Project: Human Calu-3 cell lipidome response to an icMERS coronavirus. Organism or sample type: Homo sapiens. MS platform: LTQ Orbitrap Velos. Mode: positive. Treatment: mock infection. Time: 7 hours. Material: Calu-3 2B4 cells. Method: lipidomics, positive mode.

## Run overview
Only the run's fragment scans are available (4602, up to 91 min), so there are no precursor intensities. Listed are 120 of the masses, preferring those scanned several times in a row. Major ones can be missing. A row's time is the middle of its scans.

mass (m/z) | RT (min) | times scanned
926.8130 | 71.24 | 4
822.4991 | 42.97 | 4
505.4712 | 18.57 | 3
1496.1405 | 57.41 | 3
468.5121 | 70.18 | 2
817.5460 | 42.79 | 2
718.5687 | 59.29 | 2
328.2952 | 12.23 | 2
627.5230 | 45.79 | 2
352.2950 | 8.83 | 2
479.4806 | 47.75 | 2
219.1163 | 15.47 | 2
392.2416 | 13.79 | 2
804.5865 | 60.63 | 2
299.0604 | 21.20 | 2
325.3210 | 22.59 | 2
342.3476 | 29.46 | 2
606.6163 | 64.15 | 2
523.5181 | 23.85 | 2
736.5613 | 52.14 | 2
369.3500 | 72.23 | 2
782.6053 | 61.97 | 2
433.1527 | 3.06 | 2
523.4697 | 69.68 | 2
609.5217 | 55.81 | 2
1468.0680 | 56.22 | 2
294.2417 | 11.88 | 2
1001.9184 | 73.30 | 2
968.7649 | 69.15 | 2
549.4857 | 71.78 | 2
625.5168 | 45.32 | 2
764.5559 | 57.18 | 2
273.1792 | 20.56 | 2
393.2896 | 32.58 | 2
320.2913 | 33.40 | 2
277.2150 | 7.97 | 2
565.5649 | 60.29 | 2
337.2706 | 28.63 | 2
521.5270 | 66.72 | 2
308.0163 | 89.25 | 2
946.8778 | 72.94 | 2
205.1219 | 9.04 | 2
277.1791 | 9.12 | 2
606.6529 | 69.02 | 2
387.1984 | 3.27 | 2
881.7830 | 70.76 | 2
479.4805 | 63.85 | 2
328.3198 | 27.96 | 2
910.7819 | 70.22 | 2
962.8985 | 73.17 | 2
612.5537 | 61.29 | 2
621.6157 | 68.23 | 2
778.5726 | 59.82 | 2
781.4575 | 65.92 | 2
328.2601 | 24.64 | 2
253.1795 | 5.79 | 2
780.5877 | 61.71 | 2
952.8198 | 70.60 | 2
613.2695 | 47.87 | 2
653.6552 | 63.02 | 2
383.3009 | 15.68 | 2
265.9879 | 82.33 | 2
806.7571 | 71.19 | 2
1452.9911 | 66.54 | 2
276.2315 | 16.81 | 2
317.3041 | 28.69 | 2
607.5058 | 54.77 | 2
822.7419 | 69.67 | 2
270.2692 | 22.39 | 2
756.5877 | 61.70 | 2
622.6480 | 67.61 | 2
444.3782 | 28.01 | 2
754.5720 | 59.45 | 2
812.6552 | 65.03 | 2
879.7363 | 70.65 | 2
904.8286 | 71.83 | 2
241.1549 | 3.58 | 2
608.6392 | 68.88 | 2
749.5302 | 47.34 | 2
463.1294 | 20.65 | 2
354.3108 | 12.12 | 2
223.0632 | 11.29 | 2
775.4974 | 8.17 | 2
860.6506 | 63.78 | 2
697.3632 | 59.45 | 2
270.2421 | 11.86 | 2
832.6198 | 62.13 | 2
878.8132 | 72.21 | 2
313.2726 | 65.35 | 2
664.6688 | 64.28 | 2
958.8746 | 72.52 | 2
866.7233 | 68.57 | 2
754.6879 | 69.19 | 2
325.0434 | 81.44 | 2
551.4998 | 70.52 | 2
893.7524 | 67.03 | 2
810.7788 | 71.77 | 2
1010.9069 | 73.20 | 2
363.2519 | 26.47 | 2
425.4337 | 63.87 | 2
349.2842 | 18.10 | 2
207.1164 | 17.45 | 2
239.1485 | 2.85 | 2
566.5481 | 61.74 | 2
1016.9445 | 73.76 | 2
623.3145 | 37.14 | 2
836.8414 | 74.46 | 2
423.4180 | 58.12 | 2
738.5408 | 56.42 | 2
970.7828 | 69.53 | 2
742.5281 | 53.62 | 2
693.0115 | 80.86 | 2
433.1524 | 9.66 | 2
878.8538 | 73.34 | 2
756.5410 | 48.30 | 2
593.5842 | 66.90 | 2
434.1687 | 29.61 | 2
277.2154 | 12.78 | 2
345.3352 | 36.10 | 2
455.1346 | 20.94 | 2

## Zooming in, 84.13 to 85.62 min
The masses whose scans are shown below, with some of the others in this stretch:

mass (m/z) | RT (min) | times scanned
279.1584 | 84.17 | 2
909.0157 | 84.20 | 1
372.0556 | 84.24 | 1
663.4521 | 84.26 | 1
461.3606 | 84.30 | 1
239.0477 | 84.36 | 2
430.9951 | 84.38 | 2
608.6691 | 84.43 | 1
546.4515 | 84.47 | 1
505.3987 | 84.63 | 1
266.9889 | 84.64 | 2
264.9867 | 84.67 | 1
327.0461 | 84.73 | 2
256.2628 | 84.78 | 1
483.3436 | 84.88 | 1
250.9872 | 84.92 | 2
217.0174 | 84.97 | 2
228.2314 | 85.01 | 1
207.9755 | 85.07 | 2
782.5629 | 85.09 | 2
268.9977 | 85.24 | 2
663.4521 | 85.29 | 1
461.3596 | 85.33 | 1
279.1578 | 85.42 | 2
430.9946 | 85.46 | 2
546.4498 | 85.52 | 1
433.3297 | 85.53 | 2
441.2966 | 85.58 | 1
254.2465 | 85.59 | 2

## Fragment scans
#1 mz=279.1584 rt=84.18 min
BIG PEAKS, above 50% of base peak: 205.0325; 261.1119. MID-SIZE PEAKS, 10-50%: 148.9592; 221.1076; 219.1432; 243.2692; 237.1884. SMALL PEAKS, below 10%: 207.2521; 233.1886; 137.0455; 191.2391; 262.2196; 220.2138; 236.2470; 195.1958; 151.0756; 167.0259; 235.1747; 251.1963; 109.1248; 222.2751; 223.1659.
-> Composition C16H23O4+; not identified further. A better scan would help confirm this. Some main peaks are unassigned, so the spectrum may be mixed.

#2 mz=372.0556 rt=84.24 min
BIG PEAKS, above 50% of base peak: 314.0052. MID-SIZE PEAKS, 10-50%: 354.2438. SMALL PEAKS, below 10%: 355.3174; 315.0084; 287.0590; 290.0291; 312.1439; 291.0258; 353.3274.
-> Likely inorganic or metal-containing ion. A better scan would help confirm this.

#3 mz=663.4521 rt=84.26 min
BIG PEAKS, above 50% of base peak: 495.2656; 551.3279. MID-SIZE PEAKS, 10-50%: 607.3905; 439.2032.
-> [M+H]+ of C42H63O4P; best candidate, uncertain: Tris(2,4-di-tert-butylphenyl)phosphate, CC(C)(C)c1ccc(OP(=O)(Oc2ccc(C(C)(C)C)cc2C(C)(C)C)Oc2ccc(C(C)(C)C)cc2C(C)(C)C)c(C(C)(C)C)c1. Class: Organic phosphoric acids and derivatives.
Chance of each structure for C42H63O4P [M+H]+:
54% Tris(2,4-di-tert-butylphenyl)phosphate, CC(C)(C)c1ccc(OP(=O)(Oc2ccc(C(C)(C)C)cc2C(C)(C)C)Oc2ccc(C(C)(C)C)cc2C(C)(C)C)c(C(C)(C)C)c1
4% tris(3,5-ditert-butylphenyl) phosphate, CC(C)(C)c1cc(OP(=O)(Oc2cc(C(C)(C)C)cc(C(C)(C)C)c2)Oc2cc(C(C)(C)C)cc(C(C)(C)C)c2)cc(C(C)(C)C)c1
42% something else
Assigned peaks:
607.3905: C38H56O4P+
551.3279: C34H48O4P+
495.2656: C30H40O4P+
439.2032: C26H32O4P+

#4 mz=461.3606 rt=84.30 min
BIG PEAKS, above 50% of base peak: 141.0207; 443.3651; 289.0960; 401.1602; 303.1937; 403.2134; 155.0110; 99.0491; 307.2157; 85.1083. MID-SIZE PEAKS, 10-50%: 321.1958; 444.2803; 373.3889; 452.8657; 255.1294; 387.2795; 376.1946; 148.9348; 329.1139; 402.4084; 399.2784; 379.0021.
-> Ion formula probably C29H49O4+. A better scan would help confirm this. Some main peaks are unassigned, so the spectrum may be mixed.

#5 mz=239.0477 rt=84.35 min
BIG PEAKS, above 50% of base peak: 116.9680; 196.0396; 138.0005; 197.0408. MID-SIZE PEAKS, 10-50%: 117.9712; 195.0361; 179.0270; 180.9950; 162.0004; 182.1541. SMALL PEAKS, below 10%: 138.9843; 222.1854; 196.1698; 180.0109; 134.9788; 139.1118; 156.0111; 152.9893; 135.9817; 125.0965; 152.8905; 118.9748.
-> Likely inorganic or metal-containing ion. A better scan would help confirm this.

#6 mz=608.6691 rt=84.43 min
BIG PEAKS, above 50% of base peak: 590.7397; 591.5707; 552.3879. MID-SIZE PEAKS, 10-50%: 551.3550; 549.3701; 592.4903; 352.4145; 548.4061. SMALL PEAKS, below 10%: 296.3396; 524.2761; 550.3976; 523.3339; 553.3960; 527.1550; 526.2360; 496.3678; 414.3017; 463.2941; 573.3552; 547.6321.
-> Ion formula probably C41H86NO+. A better scan would help confirm this.

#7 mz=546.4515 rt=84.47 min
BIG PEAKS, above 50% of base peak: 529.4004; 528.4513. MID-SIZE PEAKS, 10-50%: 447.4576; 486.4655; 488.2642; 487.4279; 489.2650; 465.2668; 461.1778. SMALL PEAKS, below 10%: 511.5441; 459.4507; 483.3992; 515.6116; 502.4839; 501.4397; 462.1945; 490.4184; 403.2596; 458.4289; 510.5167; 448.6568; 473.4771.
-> Ion formula probably C34H60NO4+. A better scan would help confirm this.

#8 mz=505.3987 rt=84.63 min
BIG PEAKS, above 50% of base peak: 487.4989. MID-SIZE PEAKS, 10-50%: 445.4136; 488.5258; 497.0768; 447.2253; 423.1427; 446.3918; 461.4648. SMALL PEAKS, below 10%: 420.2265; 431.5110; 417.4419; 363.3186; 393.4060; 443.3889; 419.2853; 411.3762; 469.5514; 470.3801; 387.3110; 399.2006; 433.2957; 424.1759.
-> Ion formula probably C30H53N2O4+. A better scan would help confirm this.

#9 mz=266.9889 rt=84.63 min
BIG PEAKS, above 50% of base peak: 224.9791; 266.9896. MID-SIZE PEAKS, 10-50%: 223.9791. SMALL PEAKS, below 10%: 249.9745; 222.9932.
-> Likely inorganic or metal-containing ion.

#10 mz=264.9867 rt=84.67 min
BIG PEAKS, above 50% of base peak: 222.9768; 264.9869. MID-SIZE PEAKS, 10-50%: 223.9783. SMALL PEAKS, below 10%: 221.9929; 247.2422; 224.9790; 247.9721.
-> Losses from the precursor: C2H2O to 222.9768. Formula candidates: C4H11O9P2+, score 0.09. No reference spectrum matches.

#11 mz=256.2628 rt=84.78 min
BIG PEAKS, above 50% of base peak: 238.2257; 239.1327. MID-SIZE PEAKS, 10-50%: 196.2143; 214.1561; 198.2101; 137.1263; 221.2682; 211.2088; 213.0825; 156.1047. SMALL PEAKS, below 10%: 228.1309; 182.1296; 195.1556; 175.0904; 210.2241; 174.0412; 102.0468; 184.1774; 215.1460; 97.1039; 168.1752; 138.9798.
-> By mass alone: 168.1752 C11H22N+. No confident formula. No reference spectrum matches.

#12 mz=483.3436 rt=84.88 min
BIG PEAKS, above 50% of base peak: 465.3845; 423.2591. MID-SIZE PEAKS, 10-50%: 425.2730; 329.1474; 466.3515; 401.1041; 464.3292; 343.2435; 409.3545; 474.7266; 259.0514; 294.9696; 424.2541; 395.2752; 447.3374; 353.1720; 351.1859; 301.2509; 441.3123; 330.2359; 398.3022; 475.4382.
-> Ion formula probably C29H48NaO4+. Another ion of the same compound would help confirm this.

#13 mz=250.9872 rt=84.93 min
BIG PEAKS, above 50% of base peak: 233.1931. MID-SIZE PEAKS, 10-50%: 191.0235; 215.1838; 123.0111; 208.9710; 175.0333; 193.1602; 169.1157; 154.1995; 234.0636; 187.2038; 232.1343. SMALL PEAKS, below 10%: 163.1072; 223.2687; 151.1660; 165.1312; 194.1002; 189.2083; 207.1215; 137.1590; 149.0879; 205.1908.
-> Likely inorganic or metal-containing ion. A better scan would help confirm this.

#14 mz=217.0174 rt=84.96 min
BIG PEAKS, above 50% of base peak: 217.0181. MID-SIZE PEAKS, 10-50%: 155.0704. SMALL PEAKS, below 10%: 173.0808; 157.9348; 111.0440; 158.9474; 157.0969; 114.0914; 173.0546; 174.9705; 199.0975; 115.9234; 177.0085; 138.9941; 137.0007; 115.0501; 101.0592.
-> By mass alone: 111.0440 C6H7O2+. No confident formula. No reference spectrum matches.

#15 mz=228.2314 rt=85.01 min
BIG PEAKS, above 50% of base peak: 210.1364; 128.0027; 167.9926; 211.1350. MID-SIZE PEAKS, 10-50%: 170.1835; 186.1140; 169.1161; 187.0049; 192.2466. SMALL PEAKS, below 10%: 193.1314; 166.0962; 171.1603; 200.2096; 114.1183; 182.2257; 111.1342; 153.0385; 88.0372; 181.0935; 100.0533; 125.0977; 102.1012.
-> Ion formula probably C14H30NO+. Some main peaks are unassigned, so the spectrum may be mixed.

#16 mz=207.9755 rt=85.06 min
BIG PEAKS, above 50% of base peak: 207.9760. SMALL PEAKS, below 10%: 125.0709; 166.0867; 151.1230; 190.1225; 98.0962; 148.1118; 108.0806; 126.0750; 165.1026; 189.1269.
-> No confident formula. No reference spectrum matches.

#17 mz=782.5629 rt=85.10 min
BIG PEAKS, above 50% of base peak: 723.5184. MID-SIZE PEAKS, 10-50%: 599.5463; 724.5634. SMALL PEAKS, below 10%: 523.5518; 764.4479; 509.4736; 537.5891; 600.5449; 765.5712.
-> [M+Na]+ of PC 34:1, C42H82NO8P. A better scan would help confirm this.

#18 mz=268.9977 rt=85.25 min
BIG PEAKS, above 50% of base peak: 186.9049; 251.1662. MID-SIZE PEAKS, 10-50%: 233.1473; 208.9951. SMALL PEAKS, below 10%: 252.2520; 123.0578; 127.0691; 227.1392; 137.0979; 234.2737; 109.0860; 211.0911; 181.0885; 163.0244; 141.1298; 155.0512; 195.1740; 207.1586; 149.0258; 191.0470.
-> Probably not a sample metabolite as such: salt cluster ion, C6H9O6Na4+. A better scan would help confirm this.

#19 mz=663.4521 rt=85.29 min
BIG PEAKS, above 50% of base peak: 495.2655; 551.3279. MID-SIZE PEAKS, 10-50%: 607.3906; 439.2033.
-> [M+H]+ of C42H63O4P; best candidate, uncertain: Tris(2,4-di-tert-butylphenyl)phosphate, CC(C)(C)c1ccc(OP(=O)(Oc2ccc(C(C)(C)C)cc2C(C)(C)C)Oc2ccc(C(C)(C)C)cc2C(C)(C)C)c(C(C)(C)C)c1. Class: Organic phosphoric acids and derivatives.
Chance of each structure for C42H63O4P [M+H]+:
54% Tris(2,4-di-tert-butylphenyl)phosphate, CC(C)(C)c1ccc(OP(=O)(Oc2ccc(C(C)(C)C)cc2C(C)(C)C)Oc2ccc(C(C)(C)C)cc2C(C)(C)C)c(C(C)(C)C)c1
4% tris(3,5-ditert-butylphenyl) phosphate, CC(C)(C)c1cc(OP(=O)(Oc2cc(C(C)(C)C)cc(C(C)(C)C)c2)Oc2cc(C(C)(C)C)cc(C(C)(C)C)c2)cc(C(C)(C)C)c1
42% something else
Assigned peaks:
607.3906: C38H56O4P+
551.3279: C34H48O4P+
495.2655: C30H40O4P+
439.2033: C26H32O4P+

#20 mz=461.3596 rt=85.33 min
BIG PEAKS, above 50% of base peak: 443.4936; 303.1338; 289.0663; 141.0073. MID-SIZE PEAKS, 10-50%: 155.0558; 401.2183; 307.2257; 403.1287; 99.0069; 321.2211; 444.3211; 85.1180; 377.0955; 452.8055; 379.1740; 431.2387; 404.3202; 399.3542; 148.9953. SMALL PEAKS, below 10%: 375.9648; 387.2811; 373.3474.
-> Ion formula probably C29H49O4+. A better scan would help confirm this. Some main peaks are unassigned, so the spectrum may be mixed.

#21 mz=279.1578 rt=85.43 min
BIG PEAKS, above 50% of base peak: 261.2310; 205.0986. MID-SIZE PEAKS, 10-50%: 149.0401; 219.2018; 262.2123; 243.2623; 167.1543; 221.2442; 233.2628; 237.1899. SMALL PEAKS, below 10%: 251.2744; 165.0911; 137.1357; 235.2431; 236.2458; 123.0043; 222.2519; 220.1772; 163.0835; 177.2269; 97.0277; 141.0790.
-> Composition C16H23O4+; not identified further. A better scan would help confirm this. Some main peaks are unassigned, so the spectrum may be mixed.

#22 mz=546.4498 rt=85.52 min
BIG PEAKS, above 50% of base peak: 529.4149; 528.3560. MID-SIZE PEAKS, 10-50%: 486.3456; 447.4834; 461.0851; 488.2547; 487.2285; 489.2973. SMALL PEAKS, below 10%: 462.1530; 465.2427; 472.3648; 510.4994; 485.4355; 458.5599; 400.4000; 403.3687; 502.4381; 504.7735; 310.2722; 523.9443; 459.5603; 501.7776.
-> Ion formula probably C34H60NO4+.

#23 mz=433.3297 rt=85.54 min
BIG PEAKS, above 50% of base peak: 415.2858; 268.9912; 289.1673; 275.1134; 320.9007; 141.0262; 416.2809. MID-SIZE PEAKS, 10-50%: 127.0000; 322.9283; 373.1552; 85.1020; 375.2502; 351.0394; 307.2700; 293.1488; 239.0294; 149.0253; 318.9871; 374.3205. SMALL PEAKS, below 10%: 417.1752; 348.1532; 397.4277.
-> Ion formula probably C27H45O4+. Some main peaks are unassigned, so the spectrum may be mixed.

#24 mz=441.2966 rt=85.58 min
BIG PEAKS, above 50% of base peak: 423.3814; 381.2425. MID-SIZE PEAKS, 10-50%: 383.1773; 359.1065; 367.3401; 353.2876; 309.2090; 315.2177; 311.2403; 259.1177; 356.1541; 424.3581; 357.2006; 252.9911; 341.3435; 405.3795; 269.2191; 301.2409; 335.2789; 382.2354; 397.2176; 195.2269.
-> Ion formula probably C26H42NaO4+. A better scan would help confirm this.

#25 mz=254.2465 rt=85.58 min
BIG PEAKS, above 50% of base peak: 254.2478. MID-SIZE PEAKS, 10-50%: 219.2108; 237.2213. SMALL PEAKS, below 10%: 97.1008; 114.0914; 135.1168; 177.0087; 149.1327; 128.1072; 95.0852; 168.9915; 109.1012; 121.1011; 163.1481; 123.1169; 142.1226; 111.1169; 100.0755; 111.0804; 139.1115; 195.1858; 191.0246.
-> Ion C16H32NO+, likely [M+H]+ of C16H31NO; structure open. Class: Fatty Acyls.
Assigned peaks:
254.2478: C16H32NO+ precursor
237.2213: C16H29O+
219.2108: C16H27+
142.1226: C8H16NO+
139.1115: C9H15O+
135.1168: C10H15+
128.1072: C7H14NO+
123.1169: C9H15+
121.1011: C9H13+
114.0914: C6H12NO+
111.1169: C8H15+
111.0804: C7H11O+
109.1012: C8H13+
100.0755: C5H10NO+
97.1008: C7H13+
95.0852: C7H11+

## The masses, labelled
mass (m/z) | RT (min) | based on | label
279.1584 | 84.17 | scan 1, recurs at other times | probably C16H23O4+ (the spectrum may be mixed) (perhaps background, or a peak's tail)
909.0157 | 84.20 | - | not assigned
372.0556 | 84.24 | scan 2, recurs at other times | probably an inorganic or metal-containing ion (perhaps background, or a peak's tail)
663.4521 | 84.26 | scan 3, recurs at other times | tentatively Tris(2,4-di-tert-butylphenyl)phosphate, C42H63O4P [M+H]+, usually a lab contaminant (perhaps background, or a peak's tail)
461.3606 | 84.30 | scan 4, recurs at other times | tentatively C29H49O4+ (the spectrum may be mixed) (perhaps background, or a peak's tail)
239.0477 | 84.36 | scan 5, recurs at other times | probably an inorganic or metal-containing ion (perhaps background, or a peak's tail)
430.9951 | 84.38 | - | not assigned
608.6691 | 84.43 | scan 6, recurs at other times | tentatively C41H86NO+ (perhaps background, or a peak's tail)
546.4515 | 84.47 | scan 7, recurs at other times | tentatively C34H60NO4+ (perhaps background, or a peak's tail)
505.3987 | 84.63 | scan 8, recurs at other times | tentatively C30H53N2O4+ (perhaps background, or a peak's tail)
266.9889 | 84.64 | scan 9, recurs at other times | probably an inorganic or metal-containing ion (perhaps background, or a peak's tail)
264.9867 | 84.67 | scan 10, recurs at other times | not assigned (perhaps background, or a peak's tail)
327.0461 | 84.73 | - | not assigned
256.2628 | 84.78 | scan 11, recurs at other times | not assigned (perhaps background, or a peak's tail)
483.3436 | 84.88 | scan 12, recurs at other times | tentatively C29H48NaO4+ (perhaps background, or a peak's tail)
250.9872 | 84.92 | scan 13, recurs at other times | probably an inorganic or metal-containing ion (perhaps background, or a peak's tail)
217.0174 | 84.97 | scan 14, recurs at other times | not assigned (perhaps background, or a peak's tail)
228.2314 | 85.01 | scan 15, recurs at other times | tentatively C14H30NO+ (the spectrum may be mixed) (perhaps background, or a peak's tail)
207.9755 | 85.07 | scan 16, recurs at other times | not assigned (perhaps background, or a peak's tail)
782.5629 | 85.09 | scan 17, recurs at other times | likely PC 34:1, C42H82NO8P [M+Na]+ (perhaps background, or a peak's tail)
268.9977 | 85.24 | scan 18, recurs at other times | probably a salt cluster ion (perhaps background, or a peak's tail)
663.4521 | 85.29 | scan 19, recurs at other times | tentatively Tris(2,4-di-tert-butylphenyl)phosphate, C42H63O4P [M+H]+, usually a lab contaminant (perhaps background, or a peak's tail)
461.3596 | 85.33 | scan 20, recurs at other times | tentatively C29H49O4+ (the spectrum may be mixed) (perhaps background, or a peak's tail)
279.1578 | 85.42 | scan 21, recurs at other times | probably C16H23O4+ (the spectrum may be mixed) (perhaps background, or a peak's tail)
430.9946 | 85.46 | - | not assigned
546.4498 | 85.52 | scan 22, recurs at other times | tentatively C34H60NO4+ (perhaps background, or a peak's tail)
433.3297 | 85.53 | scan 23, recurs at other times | tentatively C27H45O4+ (the spectrum may be mixed) (perhaps background, or a peak's tail)
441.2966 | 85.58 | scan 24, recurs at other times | tentatively C26H42NaO4+ (perhaps background, or a peak's tail)
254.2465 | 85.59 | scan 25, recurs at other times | probably C16H31NO [M+H]+ (perhaps background, or a peak's tail)